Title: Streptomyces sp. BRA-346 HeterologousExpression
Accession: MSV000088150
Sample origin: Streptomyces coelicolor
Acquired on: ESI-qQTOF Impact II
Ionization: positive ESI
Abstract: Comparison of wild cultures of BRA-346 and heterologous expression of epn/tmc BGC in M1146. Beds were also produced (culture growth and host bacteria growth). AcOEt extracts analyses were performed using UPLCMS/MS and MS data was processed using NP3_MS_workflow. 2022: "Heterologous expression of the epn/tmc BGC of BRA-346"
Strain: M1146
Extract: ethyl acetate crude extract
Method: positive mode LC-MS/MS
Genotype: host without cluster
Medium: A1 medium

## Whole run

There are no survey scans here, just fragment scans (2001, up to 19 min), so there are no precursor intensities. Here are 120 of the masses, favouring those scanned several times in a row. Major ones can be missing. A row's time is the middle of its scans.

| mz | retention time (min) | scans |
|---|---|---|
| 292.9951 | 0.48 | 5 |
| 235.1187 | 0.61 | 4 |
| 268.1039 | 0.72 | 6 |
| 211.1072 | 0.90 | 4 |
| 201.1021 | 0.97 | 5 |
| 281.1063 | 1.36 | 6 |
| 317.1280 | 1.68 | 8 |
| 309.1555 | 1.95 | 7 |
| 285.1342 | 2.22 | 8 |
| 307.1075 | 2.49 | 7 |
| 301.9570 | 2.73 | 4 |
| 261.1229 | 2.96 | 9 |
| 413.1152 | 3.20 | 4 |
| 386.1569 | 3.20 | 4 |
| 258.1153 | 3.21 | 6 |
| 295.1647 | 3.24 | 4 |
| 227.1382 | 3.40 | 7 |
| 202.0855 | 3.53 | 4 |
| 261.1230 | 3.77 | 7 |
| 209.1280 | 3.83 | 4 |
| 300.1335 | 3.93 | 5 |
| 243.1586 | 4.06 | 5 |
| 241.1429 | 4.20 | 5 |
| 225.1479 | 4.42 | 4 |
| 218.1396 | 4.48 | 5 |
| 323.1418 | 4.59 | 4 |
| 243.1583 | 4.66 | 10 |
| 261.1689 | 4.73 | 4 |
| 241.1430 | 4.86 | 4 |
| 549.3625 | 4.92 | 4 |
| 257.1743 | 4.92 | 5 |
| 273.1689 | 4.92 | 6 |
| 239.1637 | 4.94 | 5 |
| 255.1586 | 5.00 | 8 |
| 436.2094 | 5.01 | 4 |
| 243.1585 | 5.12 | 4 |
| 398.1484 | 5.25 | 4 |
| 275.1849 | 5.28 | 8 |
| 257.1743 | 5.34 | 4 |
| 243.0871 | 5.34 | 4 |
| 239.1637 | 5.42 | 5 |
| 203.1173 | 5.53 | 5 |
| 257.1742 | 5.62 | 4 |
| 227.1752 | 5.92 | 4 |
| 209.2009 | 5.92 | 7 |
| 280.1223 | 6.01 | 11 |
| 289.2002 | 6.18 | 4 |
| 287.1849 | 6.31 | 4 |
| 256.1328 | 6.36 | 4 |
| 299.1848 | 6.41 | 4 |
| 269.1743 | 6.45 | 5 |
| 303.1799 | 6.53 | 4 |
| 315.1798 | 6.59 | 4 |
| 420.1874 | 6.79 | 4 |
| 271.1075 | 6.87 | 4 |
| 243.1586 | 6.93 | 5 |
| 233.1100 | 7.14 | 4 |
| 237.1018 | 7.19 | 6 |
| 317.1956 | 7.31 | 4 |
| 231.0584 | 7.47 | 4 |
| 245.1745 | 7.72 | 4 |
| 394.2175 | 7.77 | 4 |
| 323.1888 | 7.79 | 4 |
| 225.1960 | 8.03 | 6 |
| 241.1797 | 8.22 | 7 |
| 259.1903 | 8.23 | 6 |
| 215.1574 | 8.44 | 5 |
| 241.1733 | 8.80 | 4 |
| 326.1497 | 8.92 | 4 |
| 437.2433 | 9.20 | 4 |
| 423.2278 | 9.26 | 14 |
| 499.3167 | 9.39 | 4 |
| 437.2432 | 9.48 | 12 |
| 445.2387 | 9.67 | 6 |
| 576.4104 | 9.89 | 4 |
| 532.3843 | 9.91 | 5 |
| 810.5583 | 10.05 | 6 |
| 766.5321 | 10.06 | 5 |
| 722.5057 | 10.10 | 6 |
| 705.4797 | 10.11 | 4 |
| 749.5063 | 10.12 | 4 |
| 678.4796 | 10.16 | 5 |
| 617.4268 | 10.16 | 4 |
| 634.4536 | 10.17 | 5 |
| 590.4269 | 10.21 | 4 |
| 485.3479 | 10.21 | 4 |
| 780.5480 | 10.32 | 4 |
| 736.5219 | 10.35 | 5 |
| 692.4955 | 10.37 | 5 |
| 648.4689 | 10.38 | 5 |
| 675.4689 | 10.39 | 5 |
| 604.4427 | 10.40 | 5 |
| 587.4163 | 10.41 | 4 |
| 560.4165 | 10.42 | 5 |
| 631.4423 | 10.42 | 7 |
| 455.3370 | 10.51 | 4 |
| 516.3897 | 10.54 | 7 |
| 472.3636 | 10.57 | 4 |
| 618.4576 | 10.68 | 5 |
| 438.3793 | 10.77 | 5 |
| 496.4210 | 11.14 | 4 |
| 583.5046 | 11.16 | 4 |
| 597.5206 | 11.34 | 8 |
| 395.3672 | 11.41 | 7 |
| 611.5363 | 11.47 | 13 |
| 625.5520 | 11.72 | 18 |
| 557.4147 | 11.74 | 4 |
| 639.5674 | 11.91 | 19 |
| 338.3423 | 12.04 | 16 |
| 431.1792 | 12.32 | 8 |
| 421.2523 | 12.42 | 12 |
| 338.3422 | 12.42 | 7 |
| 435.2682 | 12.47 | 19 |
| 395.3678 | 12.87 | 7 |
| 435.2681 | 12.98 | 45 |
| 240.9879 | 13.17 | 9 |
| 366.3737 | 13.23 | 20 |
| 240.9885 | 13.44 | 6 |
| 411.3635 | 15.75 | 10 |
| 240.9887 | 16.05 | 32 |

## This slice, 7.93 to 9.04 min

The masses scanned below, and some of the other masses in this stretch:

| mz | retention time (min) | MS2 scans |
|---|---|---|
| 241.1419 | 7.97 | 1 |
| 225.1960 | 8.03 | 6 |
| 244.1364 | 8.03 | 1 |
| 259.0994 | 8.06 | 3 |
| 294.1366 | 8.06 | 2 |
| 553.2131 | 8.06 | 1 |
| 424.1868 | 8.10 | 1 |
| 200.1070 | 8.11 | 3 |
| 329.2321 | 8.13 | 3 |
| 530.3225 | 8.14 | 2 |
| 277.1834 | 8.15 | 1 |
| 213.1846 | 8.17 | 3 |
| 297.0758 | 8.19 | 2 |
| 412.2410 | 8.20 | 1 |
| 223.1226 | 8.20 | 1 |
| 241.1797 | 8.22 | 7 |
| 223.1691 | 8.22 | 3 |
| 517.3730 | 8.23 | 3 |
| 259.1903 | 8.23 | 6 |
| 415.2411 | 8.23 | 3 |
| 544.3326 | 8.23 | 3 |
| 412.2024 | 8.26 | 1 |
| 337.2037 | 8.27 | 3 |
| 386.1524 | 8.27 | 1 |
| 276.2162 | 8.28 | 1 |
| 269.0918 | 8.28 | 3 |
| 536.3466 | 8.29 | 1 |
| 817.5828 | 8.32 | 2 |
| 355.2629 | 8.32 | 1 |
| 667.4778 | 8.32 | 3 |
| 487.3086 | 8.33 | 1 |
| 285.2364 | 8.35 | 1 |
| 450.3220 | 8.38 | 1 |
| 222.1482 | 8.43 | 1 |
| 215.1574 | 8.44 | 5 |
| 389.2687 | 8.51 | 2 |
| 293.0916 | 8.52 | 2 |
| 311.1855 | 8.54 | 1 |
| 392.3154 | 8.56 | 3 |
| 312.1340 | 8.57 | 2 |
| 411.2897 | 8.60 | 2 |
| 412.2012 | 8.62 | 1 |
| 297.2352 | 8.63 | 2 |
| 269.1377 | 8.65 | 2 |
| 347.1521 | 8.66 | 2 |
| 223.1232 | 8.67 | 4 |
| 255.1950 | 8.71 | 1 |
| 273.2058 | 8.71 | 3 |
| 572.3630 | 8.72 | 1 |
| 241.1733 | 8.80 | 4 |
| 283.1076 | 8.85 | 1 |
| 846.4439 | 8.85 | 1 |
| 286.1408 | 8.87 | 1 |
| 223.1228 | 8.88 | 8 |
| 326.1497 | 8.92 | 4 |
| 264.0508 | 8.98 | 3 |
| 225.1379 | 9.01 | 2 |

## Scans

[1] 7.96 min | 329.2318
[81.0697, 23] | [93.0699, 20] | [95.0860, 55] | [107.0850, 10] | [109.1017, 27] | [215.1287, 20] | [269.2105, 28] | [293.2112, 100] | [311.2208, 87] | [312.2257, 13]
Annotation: Likely formula C18H32O5 ([M+H]+, ion C18H33O5+). (p = 0.72).
Annotated peaks:
81.0697 = C6H9+
93.0699 = C7H9+
95.0860 = C7H11+
107.0850 = C8H11+
109.1017 = C8H13+
215.1287 = C11H19O4+ (loss of C7H14O)
269.2105 = C16H29O3+ (loss of C2H4O2)
293.2112 = C18H29O3+ (loss of 2 H2O)
311.2208 = C18H31O4+ (loss of H2O)

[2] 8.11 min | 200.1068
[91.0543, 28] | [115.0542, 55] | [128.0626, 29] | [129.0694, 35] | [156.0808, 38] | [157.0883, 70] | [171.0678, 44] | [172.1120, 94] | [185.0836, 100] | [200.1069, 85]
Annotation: Likely formula C13H13NO ([M+H]+, ion C13H14NO+). (p = 0.82).
Annotated peaks:
91.0543 = C7H7+ (loss of C6H7NO)
115.0542 = C9H7+ (loss of C4H7NO)
128.0626 = C10H8+•
129.0694 = C10H9+ (loss of C3H5NO)
156.0808 = C11H10N+ (loss of C2H4O)
157.0883 = C11H11N+•
171.0678 = C11H9NO+•
172.1120 = C12H14N+ (loss of CO)
185.0836 = C12H11NO+•
200.1069 = C13H14NO+ (precursor)

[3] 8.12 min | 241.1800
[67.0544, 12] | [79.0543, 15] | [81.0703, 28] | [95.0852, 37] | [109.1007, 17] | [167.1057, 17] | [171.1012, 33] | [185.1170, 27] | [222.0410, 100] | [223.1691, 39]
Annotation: Likely formula C14H24O3 ([M+H]+, ion C14H25O3+). (p = 0.72).
Annotated peaks:
67.0544 = C5H7+ (loss of C9H18O3)
79.0543 = C6H7+ (loss of C8H18O3)
81.0703 = C6H9+ (loss of C8H16O3)
95.0852 = C7H11+ (loss of C7H14O3)
109.1007 = C8H13+ (loss of C6H12O3)
167.1057 = C10H15O2+ (loss of C4H10O)
171.1012 = C9H15O3+ (loss of C5H10)
185.1170 = C10H17O3+ (loss of C4H8)
223.1691 = C14H23O2+ (loss of H2O)

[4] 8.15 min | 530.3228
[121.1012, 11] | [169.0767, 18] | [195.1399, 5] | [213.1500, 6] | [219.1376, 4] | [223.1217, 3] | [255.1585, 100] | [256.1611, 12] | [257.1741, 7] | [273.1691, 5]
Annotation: Small ions: 169.0767 C11H9N2+, 121.1012 C9H13+. Formula: undetermined. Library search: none.

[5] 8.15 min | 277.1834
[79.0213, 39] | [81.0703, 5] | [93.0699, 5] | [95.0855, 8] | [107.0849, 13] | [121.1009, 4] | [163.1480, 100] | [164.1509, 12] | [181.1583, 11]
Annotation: Formula candidates: C14H29O3S+ 0.48. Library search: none.

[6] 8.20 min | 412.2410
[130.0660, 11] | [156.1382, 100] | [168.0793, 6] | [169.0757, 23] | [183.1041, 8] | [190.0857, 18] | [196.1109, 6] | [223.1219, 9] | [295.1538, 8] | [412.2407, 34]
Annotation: Small ions: 156.1382 C9H18NO+. Formula: undetermined. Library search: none.

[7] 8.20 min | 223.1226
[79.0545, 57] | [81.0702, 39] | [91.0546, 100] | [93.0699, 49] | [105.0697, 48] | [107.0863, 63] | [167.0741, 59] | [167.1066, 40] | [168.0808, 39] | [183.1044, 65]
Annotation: Ion formula probably C15H15N2+. The call may need more than this one scan. (p = 0.68).
Annotated peaks:
79.0545 = C6H7+ (loss of C9H8N2)
81.0702 = C6H9+ (loss of C9H6N2)
91.0546 = C7H7+ (loss of C8H8N2)
93.0699 = C7H9+ (loss of C8H6N2)
105.0697 = C8H9+ (loss of C7H6N2)
107.0863 = C8H11+ (loss of C7H4N2)
168.0808 = C12H10N+ (loss of C3H5N)
183.1044 = C13H13N+•

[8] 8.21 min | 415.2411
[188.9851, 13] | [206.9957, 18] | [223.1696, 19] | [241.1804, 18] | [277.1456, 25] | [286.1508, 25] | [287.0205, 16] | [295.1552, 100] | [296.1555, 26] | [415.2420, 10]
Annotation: Formula: undetermined. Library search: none.

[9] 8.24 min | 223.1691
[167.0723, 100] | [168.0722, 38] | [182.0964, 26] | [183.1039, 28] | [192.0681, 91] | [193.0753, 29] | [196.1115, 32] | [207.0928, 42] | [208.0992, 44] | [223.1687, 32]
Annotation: Appears at about the same time as scan 3, and the two masses fit one molecule, C14H24O3, as [M+H]+ there and [M+H-H2O]+ here. So this ion is probably C14H23O2+.

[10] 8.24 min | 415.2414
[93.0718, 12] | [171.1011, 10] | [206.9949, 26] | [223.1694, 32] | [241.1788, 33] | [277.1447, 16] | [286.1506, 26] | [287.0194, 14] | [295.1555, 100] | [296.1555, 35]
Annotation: Formula: undetermined. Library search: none.

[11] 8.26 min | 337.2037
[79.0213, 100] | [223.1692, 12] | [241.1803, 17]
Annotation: Formula candidates: C16H33O5S+ 0.16. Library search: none.

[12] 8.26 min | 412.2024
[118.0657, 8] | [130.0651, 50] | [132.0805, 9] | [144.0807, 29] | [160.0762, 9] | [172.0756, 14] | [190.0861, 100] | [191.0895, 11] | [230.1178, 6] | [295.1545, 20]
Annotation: Ion formula probably C23H27FN3O3+. (p = 0.58).
Chance of each structure for C23H26FN3O3 [M+H]+:
0.14 CC(=O)c1ccc(N2CCN(C(=O)c3ccccc3N3CCOCC3)CC2)c(F)c1
0.86 not listed
Annotated peaks:
130.0651 = C9H8N+
132.0805 = C9H10N+
144.0807 = C10H10N+
172.0756 = C11H10NO+
190.0861 = C11H12NO2+

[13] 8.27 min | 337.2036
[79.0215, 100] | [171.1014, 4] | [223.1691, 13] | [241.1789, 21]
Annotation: Formula candidates: C16H33O5S+ 0.13. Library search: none.

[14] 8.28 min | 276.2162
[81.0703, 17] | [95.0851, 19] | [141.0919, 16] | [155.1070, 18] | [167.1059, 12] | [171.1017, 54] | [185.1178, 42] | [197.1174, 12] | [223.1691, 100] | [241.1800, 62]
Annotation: Ion formula probably C14H30NO4+. (p = 0.57).
Annotated peaks:
81.0703 = C6H9+
95.0851 = C7H11+
141.0919 = C8H13O2+
223.1691 = C14H23O2+ (loss of 2 H2O + NH3)
241.1800 = C14H25O3+ (loss of H2O + NH3)

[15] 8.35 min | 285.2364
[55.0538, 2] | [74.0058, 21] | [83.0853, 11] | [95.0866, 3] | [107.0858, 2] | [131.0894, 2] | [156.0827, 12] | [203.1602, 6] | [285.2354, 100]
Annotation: Likely formula C16H32N2S ([M+H]+, ion C16H33N2S+). (p = 0.71).
Chance of each structure for C16H32N2S [M+H]+:
0.10 CCCCCCCCNC(=S)N(C)C1CCCCC1 (in silico)
0.03 CC(C)CN(CC(C)C)C(=S)N(C)C1CCCCC1 (in silico)
0.87 not listed
Annotated peaks:
55.0538 = C4H7+
74.0058 = C2H4NS+
83.0853 = C6H11+
107.0858 = C8H11+
131.0894 = C7H15S+ (loss of C9H18N2)
285.2354 = C16H33N2S+ (precursor)

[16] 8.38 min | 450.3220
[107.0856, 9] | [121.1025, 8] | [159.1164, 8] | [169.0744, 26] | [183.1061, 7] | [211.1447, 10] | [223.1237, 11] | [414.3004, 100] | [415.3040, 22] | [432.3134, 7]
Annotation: Likely formula C26H43NO5 ([M+H]+, ion C26H44NO5+). (p = 0.94). Class: Steroids and steroid derivatives.
Annotated peaks:
107.0856 = C8H11+
159.1164 = C12H15+
414.3004 = C26H40NO3+ (loss of 2 H2O)

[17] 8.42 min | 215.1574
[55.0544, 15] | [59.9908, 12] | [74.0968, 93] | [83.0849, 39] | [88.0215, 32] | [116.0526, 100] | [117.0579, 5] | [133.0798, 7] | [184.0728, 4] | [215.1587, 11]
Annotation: [M+H]+ of C11H22N2S, probably 3-cyclohexyl-1,1-diethylthiourea, CCN(CC)C(=S)NC1CCCCC1. (p = 0.76). Class: Thioureas.
Chance of each structure for C11H22N2S [M+H]+:
0.76 3-cyclohexyl-1,1-diethylthiourea, CCN(CC)C(=S)NC1CCCCC1
0.24 not listed
Annotated peaks:
55.0544 = C4H7+ (loss of C7H16N2S)
59.9908 = CH2NS+ (loss of C10H21N)
74.0968 = C4H12N+ (*N(CC)CC)
83.0849 = C6H11+ (*C1CCCCC1)
88.0215 = C3H6NS+ (loss of C8H17N)
116.0526 = C5H10NS+ (*C(=S)N(CC)CC)
133.0798 = C5H13N2S+ (*NC(=S)N(CC)CC)
215.1587 = C11H23N2S+ (precursor)

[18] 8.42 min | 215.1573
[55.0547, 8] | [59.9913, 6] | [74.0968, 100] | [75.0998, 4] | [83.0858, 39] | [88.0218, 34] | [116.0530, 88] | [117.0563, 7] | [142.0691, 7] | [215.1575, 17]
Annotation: [M+H]+ of C11H22N2S, probably 3-cyclohexyl-1,1-diethylthiourea, CCN(CC)C(=S)NC1CCCCC1. (p = 0.76). Class: Thioureas.
Chance of each structure for C11H22N2S [M+H]+:
0.76 3-cyclohexyl-1,1-diethylthiourea, CCN(CC)C(=S)NC1CCCCC1
0.24 not listed
Annotated peaks:
55.0547 = C4H7+ (loss of C7H16N2S)
74.0968 = C4H12N+ (*N(CC)CC)
83.0858 = C6H11+ (*C1CCCCC1)
88.0218 = C3H6NS+ (loss of C8H17N)
116.0530 = C5H10NS+ (*C(=S)N(CC)CC)
142.0691 = C7H12NS+ (*C(=S)NC1CCCCC1)
215.1575 = C11H23N2S+ (precursor)

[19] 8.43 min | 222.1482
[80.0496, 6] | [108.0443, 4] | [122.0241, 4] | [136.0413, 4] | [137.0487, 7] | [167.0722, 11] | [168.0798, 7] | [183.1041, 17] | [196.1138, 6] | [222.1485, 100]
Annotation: Small ions: 108.0443 C6H6NO+, 80.0496 C5H6N+. Formula: undetermined. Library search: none.

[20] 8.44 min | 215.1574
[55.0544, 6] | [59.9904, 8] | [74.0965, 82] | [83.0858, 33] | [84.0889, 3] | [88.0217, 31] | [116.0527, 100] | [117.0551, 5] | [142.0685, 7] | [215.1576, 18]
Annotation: [M+H]+ of C11H22N2S, probably 3-cyclohexyl-1,1-diethylthiourea, CCN(CC)C(=S)NC1CCCCC1. (p = 0.76). Class: Thioureas.
Chance of each structure for C11H22N2S [M+H]+:
0.76 3-cyclohexyl-1,1-diethylthiourea, CCN(CC)C(=S)NC1CCCCC1
0.24 not listed
Annotated peaks:
55.0544 = C4H7+ (loss of C7H16N2S)
59.9904 = CH2NS+ (loss of C10H21N)
74.0965 = C4H12N+ (*N(CC)CC)
83.0858 = C6H11+ (*C1CCCCC1)
88.0217 = C3H6NS+ (loss of C8H17N)
116.0527 = C5H10NS+ (*C(=S)N(CC)CC)
142.0685 = C7H12NS+ (*C(=S)NC1CCCCC1)
215.1576 = C11H23N2S+ (precursor)

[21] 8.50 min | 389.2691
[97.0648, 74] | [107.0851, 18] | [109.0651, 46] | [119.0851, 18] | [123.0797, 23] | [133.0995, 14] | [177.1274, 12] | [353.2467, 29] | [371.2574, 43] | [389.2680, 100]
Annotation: [M+H]+ of C24H36O4; a weak lead is 12beta-Hydroxy-3-oxochol-4-en-24-oic Acid, CC(CCC(=O)O)C1CCC2C3CCC4=CC(=O)CCC4(C)C3CC(O)C12C or something close to it. (p = 0.51). Class: Steroids and steroid derivatives.
Chance of each structure for C24H36O4 [M+H]+:
0.34 12beta-Hydroxy-3-oxochol-4-en-24-oic Acid, CC(CCC(=O)O)C1CCC2C3CCC4=CC(=O)CCC4(C)C3CC(O)C12C
0.09 7alpha-hydroxy-3-oxochol-4-en-24-oate, CC(CCC(=O)O)C1CCC2C3C(O)CC4=CC(=O)CCC4(C)C3CCC12C
0.06 CC(CCC(=O)O)C1CCC2C3CCC4=CC(=O)CCC4(C)C3(O)CCC12C
0.06 6beta-Hydroxy-3-oxochol-4-en-24-oic Acid, CC(CCC(=O)O)C1CCC2C3CC(O)C4=CC(=O)CCC4(C)C3CCC12C
0.45 not listed
Annotated peaks:
97.0648 = C6H9O+
107.0851 = C8H11+
109.0651 = C7H9O+
119.0851 = C9H11+
123.0797 = C8H11O+
177.1274 = C12H17O+
353.2467 = C24H33O2+ (loss of 2 H2O)
371.2574 = C24H35O3+ (loss of H2O)
389.2680 = C24H37O4+ (precursor)

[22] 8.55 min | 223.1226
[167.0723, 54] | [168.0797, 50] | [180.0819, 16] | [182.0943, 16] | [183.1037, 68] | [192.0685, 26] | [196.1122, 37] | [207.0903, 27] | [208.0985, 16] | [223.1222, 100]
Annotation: Ion formula probably C15H15N2+. The call may need more than this one scan. (p = 0.80).
Annotated peaks:
167.0723 = C12H9N+•
183.1037 = C13H13N+•
196.1122 = C14H14N+ (loss of HCN)
208.0985 = C14H12N2+•
223.1222 = C15H15N2+ (precursor)

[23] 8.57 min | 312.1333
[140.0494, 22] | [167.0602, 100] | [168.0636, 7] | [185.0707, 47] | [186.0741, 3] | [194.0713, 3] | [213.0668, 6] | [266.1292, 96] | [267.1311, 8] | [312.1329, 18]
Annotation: [M+H]+ of C17H17N3O3; best candidate, uncertain: CC(C)C(NC(=O)c1cc2c(cn1)[nH]c1ccccc12)C(=O)O. (p = 0.56).
Chance of each structure for C17H17N3O3 [M+H]+:
0.56 CC(C)C(NC(=O)c1cc2c(cn1)[nH]c1ccccc12)C(=O)O
0.05 CC(C)C(NC(=O)c1nccc2c1[nH]c1ccccc12)C(=O)O (in silico)
0.39 not listed
Annotated peaks:
140.0494 = C10H6N+ (loss of C7H12N2O3)
167.0602 = C11H7N2+ (loss of C6H11NO3)
185.0707 = C11H9N2O+ (loss of C6H9NO2)
266.1292 = C16H16N3O+ (loss of CH2O2)
312.1329 = C17H18N3O3+ (precursor)

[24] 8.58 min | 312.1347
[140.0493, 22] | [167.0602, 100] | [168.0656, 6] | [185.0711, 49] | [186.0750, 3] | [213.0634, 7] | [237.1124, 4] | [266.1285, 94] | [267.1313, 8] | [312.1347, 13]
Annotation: [M+H]+ of C17H17N3O3; best candidate, uncertain: CC(C)C(NC(=O)c1cc2c(cn1)[nH]c1ccccc12)C(=O)O. (p = 0.57).
Chance of each structure for C17H17N3O3 [M+H]+:
0.57 CC(C)C(NC(=O)c1cc2c(cn1)[nH]c1ccccc12)C(=O)O
0.05 CC(C)C(NC(=O)c1nccc2c1[nH]c1ccccc12)C(=O)O (in silico)
0.38 not listed
Annotated peaks:
140.0493 = C10H6N+ (loss of C7H12N2O3)
167.0602 = C11H7N2+ (loss of C6H11NO3)
185.0711 = C11H9N2O+ (loss of C6H9NO2)
266.1285 = C16H16N3O+ (loss of CH2O2)
312.1347 = C17H18N3O3+ (precursor)

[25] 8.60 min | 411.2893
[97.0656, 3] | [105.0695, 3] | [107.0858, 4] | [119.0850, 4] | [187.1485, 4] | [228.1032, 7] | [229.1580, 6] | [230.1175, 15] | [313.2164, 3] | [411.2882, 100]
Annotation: Ion formula probably C27H39O3+. The call may need more than this one scan. (p = 0.69).
Annotated peaks:
97.0656 = C6H9O+
105.0695 = C8H9+
107.0858 = C8H11+
119.0850 = C9H11+
187.1485 = C14H19+
229.1580 = C16H21O+ (loss of C11H18O2)
313.2164 = C21H29O2+ (loss of C6H10O)
411.2882 = C27H39O3+ (precursor)

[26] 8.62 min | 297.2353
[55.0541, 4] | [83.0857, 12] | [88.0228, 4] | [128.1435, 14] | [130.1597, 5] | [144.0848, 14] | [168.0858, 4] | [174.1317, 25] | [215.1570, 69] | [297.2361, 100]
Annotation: Formula candidates: C17H33N2S+ 0.73. Top candidate: [M+H]+ of C17H32N2S. Assuming C17H33N2S+: peaks explained: 215.1570 C11H23N2S+, 174.1317 C9H20NS+, 144.0848 C7H14NS+, 130.1597 C8H20N+, 128.1435 C8H18N+, 83.0857 C6H11+, 55.0541 C4H7+. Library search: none.

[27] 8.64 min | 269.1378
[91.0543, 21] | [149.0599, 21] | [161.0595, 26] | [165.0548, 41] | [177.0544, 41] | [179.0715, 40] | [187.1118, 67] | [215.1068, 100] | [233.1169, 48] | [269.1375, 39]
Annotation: Likely formula C14H20O5 ([M+H]+, ion C14H21O5+). (p = 0.83).
Annotated peaks:
91.0543 = C7H7+ (loss of C7H14O5)
149.0599 = C9H9O2+ (loss of C5H12O3)
165.0548 = C9H9O3+ (loss of C5H12O2)
187.1118 = C13H15O+
215.1068 = C14H15O2+ (loss of 3 H2O)
233.1169 = C14H17O3+ (loss of 2 H2O)
269.1375 = C14H21O5+ (precursor)

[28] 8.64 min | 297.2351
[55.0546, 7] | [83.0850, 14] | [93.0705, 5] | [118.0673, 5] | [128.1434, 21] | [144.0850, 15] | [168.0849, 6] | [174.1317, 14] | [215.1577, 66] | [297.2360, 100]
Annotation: Formula candidates: C17H33N2S+ 0.55. Top candidate: [M+H]+ of C17H32N2S. Assuming C17H33N2S+: assigned ions: 215.1577 C11H23N2S+, 174.1317 C9H20NS+, 168.0849 C9H14NS+, 144.0850 C7H14NS+, 128.1434 C8H18N+, 93.0705 C7H9+, 83.0850 C6H11+, 55.0546 C4H7+. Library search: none.

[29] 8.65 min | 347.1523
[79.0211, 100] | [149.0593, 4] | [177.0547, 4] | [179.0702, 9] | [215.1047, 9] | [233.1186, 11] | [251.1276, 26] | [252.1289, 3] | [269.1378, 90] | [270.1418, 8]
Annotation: Formula candidates: C16H27O6S+ 0.35. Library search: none.

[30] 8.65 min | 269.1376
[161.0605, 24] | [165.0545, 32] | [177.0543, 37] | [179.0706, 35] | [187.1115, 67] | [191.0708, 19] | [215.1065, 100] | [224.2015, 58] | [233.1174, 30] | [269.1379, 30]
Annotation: Likely formula C14H20O5 ([M+H]+, ion C14H21O5+). (p = 0.83).
Annotated peaks:
165.0545 = C9H9O3+ (loss of C5H12O2)
179.0706 = C10H11O3+ (loss of C4H10O2)
187.1115 = C13H15O+
191.0708 = C11H11O3+
215.1065 = C14H15O2+ (loss of 3 H2O)
233.1174 = C14H17O3+ (loss of 2 H2O)
269.1379 = C14H21O5+ (precursor)

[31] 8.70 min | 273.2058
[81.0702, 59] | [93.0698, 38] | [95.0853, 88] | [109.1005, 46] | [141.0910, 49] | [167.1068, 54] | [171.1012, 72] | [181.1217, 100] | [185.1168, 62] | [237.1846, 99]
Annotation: Likely formula C15H28O4 ([M+H]+, ion C15H29O4+). (p = 0.91).
Annotated peaks:
81.0702 = C6H9+ (loss of C9H20O4)
93.0698 = C7H9+
95.0853 = C7H11+ (loss of C8H18O4)
109.1005 = C8H13+ (loss of C7H16O4)
141.0910 = C8H13O2+ (loss of C7H16O2)
171.1012 = C9H15O3+ (loss of C6H14O)
185.1168 = C10H17O3+ (loss of C5H12O)
237.1846 = C15H25O2+ (loss of 2 H2O)

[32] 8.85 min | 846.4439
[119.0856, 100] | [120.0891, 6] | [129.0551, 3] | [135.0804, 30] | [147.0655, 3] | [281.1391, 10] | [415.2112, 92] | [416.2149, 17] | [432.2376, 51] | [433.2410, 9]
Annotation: Small ions: 135.0804 C9H11O+, 119.0856 C9H11+. Formula: undetermined. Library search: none.

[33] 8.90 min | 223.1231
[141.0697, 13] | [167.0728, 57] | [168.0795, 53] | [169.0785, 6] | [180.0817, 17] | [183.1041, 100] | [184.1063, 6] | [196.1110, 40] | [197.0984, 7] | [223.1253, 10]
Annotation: Ion formula probably C15H15N2+. The call may need more than this one scan. (p = 0.79).
Annotated peaks:
141.0697 = C11H9+ (loss of C4H6N2)
167.0728 = C12H9N+•
180.0817 = C13H10N+ (loss of C2H5N)
183.1041 = C13H13N+•
223.1253 = C15H15N2+ (precursor)

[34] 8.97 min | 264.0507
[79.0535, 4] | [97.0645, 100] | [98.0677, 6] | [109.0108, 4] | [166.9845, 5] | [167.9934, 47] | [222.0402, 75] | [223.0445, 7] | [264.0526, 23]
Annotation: Likely formula C13H13NOS2 ([M+H]+, ion C13H14NOS2+). (p = 0.76). Class: Benzothiazoles.
Annotated peaks:
97.0645 = C6H9O+ (loss of C7H5NS2)
167.9934 = C7H6NS2+ (loss of C6H8O)
222.0402 = C11H12NS2+ (loss of C2H2O)
264.0526 = C13H14NOS2+ (precursor)

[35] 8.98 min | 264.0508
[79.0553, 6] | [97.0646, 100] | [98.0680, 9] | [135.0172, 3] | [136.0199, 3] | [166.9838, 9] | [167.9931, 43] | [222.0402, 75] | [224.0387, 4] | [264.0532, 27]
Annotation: Likely formula C13H13NOS2 ([M+H]+, ion C13H14NOS2+). (p = 0.76). Class: Benzothiazoles.
Annotated peaks:
97.0646 = C6H9O+ (loss of C7H5NS2)
167.9931 = C7H6NS2+ (loss of C6H8O)
222.0402 = C11H12NS2+ (loss of C2H2O)
264.0532 = C13H14NOS2+ (precursor)

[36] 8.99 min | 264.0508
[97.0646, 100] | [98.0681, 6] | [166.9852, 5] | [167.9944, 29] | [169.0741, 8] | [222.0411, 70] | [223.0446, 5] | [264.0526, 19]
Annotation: Likely formula C13H13NOS2 ([M+H]+, ion C13H14NOS2+). (p = 0.76). Class: Benzothiazoles.
Annotated peaks:
97.0646 = C6H9O+ (loss of C7H5NS2)
167.9944 = C7H6NS2+ (loss of C6H8O)
222.0411 = C11H12NS2+ (loss of C2H2O)
264.0526 = C13H14NOS2+ (precursor)

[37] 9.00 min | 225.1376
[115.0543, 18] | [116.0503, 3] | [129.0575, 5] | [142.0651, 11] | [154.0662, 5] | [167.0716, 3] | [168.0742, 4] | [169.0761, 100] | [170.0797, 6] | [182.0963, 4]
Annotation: Likely formula C15H16N2 ([M+H]+, ion C15H17N2+). (p = 0.71). Class: Indoles and derivatives.
Chance of each structure for C15H16N2 [M+H]+:
0.18 3-cyanomethyl-6-prenylindole, CC(C)=CCc1ccc2c(CC#N)c[nH]c2c1
0.11 5-DMAIAN, CC(C)=CCc1ccc2[nH]cc(CC#N)c2c1
0.71 not listed
Annotated peaks:
115.0543 = C9H7+ (loss of C6H10N2)
142.0651 = C10H8N+ (loss of C5H9N)
169.0761 = C11H9N2+ (loss of C4H8)
182.0963 = C13H12N+ (loss of C2H5N)

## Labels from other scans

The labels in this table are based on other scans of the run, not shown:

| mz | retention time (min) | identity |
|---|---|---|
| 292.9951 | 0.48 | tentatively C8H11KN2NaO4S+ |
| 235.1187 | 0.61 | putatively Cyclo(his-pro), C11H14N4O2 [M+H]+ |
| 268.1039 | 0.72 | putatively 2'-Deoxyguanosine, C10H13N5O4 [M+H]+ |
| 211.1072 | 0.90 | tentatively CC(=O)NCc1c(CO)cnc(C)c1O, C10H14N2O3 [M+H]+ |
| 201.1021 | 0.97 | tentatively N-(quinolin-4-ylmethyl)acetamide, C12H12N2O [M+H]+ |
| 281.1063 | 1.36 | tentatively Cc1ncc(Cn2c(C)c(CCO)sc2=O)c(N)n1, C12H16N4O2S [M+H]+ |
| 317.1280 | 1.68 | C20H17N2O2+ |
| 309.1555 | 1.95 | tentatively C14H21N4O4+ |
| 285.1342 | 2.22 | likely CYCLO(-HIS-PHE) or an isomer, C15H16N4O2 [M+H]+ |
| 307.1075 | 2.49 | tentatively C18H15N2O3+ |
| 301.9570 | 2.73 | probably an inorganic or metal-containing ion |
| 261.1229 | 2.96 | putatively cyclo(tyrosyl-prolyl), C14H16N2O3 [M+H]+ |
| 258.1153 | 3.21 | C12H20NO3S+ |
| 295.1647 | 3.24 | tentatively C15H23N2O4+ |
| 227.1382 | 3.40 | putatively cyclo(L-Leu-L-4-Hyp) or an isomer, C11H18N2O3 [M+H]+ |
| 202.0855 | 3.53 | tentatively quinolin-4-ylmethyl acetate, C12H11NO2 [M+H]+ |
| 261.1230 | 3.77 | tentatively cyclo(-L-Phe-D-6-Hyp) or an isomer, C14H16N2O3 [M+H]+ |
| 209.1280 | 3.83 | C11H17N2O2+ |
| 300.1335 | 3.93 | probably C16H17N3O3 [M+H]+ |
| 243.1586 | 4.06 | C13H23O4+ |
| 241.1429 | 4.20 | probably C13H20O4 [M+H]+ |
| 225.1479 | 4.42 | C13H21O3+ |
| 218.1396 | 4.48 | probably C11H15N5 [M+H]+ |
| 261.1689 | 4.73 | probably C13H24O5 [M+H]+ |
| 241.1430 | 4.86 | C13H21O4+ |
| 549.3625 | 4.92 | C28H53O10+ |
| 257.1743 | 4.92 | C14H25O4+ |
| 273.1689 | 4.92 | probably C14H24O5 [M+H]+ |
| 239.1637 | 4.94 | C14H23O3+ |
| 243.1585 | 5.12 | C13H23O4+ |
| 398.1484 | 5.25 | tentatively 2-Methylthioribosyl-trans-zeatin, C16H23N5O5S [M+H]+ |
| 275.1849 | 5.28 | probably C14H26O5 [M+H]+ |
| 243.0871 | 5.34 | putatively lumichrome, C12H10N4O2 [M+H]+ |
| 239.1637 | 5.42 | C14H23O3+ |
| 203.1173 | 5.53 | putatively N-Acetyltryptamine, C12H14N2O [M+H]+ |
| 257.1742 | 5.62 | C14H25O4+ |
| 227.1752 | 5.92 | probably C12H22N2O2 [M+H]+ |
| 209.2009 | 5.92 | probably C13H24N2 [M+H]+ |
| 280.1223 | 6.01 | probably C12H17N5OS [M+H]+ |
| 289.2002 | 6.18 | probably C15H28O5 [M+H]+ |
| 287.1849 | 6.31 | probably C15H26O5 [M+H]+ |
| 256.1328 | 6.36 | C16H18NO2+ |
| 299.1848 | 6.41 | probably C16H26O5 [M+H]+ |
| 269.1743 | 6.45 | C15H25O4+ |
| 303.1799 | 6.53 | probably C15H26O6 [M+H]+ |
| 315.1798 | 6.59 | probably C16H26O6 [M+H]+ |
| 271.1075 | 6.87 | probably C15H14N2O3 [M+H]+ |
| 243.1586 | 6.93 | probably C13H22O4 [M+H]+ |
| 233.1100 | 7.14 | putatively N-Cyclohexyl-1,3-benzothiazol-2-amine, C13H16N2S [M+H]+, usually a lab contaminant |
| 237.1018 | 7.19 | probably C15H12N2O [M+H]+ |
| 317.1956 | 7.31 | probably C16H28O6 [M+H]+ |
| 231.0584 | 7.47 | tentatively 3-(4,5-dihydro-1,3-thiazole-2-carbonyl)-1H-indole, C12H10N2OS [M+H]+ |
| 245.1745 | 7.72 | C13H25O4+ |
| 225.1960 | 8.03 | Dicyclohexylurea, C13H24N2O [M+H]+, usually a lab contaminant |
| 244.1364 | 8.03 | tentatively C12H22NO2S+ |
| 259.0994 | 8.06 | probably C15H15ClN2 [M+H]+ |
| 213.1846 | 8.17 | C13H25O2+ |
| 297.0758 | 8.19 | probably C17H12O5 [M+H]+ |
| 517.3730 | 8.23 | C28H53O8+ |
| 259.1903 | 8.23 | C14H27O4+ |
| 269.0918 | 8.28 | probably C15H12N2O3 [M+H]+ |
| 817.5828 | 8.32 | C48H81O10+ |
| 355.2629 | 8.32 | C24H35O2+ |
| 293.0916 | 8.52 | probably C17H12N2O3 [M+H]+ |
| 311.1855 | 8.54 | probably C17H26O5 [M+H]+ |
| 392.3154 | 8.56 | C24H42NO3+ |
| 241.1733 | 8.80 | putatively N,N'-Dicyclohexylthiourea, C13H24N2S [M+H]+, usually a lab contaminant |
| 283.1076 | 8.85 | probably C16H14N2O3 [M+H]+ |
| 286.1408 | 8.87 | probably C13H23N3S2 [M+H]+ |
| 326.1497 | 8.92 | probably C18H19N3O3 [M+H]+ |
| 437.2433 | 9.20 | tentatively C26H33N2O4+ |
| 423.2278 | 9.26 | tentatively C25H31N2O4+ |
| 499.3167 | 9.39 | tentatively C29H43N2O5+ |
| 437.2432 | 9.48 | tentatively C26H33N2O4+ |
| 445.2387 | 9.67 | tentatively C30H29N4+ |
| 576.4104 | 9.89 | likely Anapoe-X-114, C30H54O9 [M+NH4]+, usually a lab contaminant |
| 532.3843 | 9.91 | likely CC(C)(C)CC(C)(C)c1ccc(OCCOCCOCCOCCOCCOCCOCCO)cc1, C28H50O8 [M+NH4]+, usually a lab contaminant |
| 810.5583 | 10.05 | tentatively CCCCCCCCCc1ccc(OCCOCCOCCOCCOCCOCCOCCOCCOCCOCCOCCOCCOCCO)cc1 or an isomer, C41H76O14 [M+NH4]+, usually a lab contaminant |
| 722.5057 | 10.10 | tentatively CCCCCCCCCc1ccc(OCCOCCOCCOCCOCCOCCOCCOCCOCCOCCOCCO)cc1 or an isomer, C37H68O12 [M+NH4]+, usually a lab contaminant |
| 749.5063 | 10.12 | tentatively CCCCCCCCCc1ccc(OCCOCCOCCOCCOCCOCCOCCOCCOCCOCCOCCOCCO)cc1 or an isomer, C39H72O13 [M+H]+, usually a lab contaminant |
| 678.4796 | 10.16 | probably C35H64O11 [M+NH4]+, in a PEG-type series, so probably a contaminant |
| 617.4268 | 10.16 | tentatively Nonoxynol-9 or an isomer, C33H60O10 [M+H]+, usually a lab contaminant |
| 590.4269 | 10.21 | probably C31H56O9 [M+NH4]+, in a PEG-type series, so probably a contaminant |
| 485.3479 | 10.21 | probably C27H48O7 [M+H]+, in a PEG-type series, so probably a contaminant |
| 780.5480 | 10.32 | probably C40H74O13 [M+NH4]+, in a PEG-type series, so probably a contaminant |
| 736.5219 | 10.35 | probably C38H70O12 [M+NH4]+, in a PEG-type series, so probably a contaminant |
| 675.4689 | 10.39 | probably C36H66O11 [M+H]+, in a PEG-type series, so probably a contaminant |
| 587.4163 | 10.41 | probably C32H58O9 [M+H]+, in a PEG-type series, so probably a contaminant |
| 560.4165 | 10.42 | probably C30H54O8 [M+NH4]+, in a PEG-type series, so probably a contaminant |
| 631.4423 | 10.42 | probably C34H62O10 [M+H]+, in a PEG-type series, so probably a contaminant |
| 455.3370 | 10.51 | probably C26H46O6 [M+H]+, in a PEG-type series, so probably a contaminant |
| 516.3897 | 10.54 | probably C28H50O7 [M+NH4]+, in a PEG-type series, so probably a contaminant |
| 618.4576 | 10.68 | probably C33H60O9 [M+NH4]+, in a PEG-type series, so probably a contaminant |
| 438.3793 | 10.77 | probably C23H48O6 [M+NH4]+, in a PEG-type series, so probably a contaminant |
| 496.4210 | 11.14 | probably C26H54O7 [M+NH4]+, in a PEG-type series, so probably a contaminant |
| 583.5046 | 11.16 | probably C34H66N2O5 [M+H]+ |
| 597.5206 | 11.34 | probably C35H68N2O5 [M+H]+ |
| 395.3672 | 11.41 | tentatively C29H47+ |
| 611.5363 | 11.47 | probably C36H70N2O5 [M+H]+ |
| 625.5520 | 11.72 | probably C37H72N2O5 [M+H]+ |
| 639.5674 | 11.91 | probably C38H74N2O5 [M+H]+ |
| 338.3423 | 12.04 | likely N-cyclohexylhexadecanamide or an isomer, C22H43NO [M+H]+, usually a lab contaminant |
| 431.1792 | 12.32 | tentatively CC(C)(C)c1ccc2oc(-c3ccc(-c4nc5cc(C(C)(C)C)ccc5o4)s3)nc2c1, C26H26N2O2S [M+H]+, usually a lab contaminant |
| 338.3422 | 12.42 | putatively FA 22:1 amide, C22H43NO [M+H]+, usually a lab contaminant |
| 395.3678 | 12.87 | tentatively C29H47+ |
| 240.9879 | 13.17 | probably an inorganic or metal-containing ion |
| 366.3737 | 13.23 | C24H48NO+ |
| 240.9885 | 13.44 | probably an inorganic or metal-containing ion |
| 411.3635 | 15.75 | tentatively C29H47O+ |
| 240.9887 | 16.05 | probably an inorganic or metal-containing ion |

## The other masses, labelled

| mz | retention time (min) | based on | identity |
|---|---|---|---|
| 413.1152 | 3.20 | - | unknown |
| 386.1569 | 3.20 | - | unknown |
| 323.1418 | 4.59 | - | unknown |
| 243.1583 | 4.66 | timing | probably [M+H-H2O]+ of the molecule that gives 261.1689 (C13H24O5) |
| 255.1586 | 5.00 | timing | probably [M+H-H2O]+ of the molecule that gives 273.1689 (C14H24O5) |
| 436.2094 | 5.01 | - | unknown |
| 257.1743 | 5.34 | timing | probably [M+H-H2O]+ of the molecule that gives 275.1849 (C14H26O5) |
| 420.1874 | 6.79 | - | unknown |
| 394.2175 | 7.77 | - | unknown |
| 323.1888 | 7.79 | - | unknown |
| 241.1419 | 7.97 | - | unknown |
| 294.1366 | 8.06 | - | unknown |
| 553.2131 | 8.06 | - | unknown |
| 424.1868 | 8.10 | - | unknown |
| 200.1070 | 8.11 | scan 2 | probably C13H13NO [M+H]+ |
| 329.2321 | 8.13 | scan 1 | probably C18H32O5 [M+H]+ |
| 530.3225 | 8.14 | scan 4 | unknown |
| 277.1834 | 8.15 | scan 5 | unknown |
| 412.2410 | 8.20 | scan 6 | unknown |
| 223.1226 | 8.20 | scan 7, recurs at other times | tentatively C15H15N2+ (perhaps background, or a peak's tail) |
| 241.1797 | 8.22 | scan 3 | probably C14H24O3 [M+H]+ |
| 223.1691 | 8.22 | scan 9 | tentatively C14H23O2+ (the spectrum may be mixed) |
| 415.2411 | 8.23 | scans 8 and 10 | unknown |
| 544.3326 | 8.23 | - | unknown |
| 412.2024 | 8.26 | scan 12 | tentatively C23H27FN3O3+ |
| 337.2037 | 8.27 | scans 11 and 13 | unknown |
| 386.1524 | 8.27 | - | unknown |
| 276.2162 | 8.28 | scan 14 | tentatively C14H30NO4+ |
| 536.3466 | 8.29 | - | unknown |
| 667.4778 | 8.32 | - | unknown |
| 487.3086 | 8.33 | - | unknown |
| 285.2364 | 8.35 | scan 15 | probably C16H32N2S [M+H]+ |
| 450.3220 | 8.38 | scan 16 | probably C26H43NO5 [M+H]+ |
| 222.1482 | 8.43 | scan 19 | unknown |
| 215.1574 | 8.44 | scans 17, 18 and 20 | likely 3-cyclohexyl-1,1-diethylthiourea, C11H22N2S [M+H]+, usually a lab contaminant |
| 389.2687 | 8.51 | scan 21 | tentatively 12beta-Hydroxy-3-oxochol-4-en-24-oic Acid or an isomer, C24H36O4 [M+H]+ |
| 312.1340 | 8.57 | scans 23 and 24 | tentatively CC(C)C(NC(=O)c1cc2c(cn1)[nH]c1ccccc12)C(=O)O, C17H17N3O3 [M+H]+ |
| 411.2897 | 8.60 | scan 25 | tentatively C27H39O3+ |
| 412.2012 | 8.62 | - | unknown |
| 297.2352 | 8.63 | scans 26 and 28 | unknown |
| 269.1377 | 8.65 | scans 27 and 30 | probably C14H20O5 [M+H]+ |
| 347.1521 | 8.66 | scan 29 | unknown |
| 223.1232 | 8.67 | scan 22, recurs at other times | tentatively C15H15N2+ (perhaps background, or a peak's tail) |
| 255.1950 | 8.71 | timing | probably [M+H-H2O]+ of the molecule that gives 273.2058 (C15H28O4) |
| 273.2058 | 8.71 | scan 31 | probably C15H28O4 [M+H]+ |
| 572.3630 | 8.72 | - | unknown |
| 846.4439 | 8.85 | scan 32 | unknown |
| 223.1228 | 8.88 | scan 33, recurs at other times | tentatively C15H15N2+ (perhaps background, or a peak's tail) |
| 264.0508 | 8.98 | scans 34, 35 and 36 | probably C13H13NOS2 [M+H]+ |
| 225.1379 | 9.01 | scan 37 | probably C15H16N2 [M+H]+ |
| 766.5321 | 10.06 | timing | probably [M+NH4]+ of the molecule that gives 749.5063 (C39H72O13), usually a lab contaminant |
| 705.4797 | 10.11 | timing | probably [M+H]+ of the molecule that gives 722.5057 (C37H68O12), usually a lab contaminant |
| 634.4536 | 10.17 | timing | probably [M+NH4]+ of the molecule that gives 617.4268 (tentatively Nonoxynol-9 or an isomer), usually a lab contaminant |
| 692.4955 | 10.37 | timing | probably [M+NH4]+ of the molecule that gives 675.4689 (C36H66O11), in a PEG-type series, so probably a contaminant |
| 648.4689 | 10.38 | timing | probably [M+NH4]+ of the molecule that gives 631.4423 (C34H62O10), in a PEG-type series, so probably a contaminant |
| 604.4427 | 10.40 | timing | probably [M+NH4]+ of the molecule that gives 587.4163 (C32H58O9), in a PEG-type series, so probably a contaminant |
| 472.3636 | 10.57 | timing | probably [M+NH4]+ of the molecule that gives 455.3370 (C26H46O6), in a PEG-type series, so probably a contaminant |
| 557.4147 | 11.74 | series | likely a PEG-type polymer or detergent, in a series with steps of C2H4O |
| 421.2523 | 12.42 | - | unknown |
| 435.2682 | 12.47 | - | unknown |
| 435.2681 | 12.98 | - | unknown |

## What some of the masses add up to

- At 4.73 min, 2 masses probably come from one molecule, C13H24O5: 261.1689 [M+H]+ and 243.1583 [M+H-H2O]+.
- At 4.92 min, 2 masses probably come from one molecule, C14H24O5: 273.1689 [M+H]+ and 255.1586 [M+H-H2O]+.
- At 5.28 min, 2 masses probably come from one molecule, C14H26O5: 275.1849 [M+H]+ and 257.1743 [M+H-H2O]+.
- At 8.71 min, 2 masses probably come from one molecule, C15H28O4: 273.2058 [M+H]+ and 255.1950 [M+H-H2O]+.
- At 10.10 min, 2 masses probably come from one molecule, tentatively CCCCCCCCCc1ccc(OCCOCCOCCOCCOCCOCCOCCOCCOCCOCCOCCO)cc1 or an isomer (C37H68O12), usually a lab contaminant: 722.5057 [M+NH4]+ and 705.4797 [M+H]+.
- At 10.12 min, 2 masses probably come from one molecule, tentatively CCCCCCCCCc1ccc(OCCOCCOCCOCCOCCOCCOCCOCCOCCOCCOCCOCCO)cc1 or an isomer (C39H72O13), usually a lab contaminant: 749.5063 [M+H]+ and 766.5321 [M+NH4]+.
- At 10.16 min, 2 masses probably come from one molecule, tentatively Nonoxynol-9 or an isomer (C33H60O10), usually a lab contaminant: 617.4268 [M+H]+ and 634.4536 [M+NH4]+.
- At 10.39 min, 2 masses probably come from one molecule, C36H66O11, in a PEG-type series, so probably a contaminant: 675.4689 [M+H]+ and 692.4955 [M+NH4]+.
- At 10.41 min, 2 masses probably come from one molecule, C32H58O9, in a PEG-type series, so probably a contaminant: 587.4163 [M+H]+ and 604.4427 [M+NH4]+.
- At 10.42 min, 2 masses probably come from one molecule, C34H62O10, in a PEG-type series, so probably a contaminant: 631.4423 [M+H]+ and 648.4689 [M+NH4]+.
- At 10.51 min, 2 masses probably come from one molecule, C26H46O6, in a PEG-type series, so probably a contaminant: 455.3370 [M+H]+ and 472.3636 [M+NH4]+.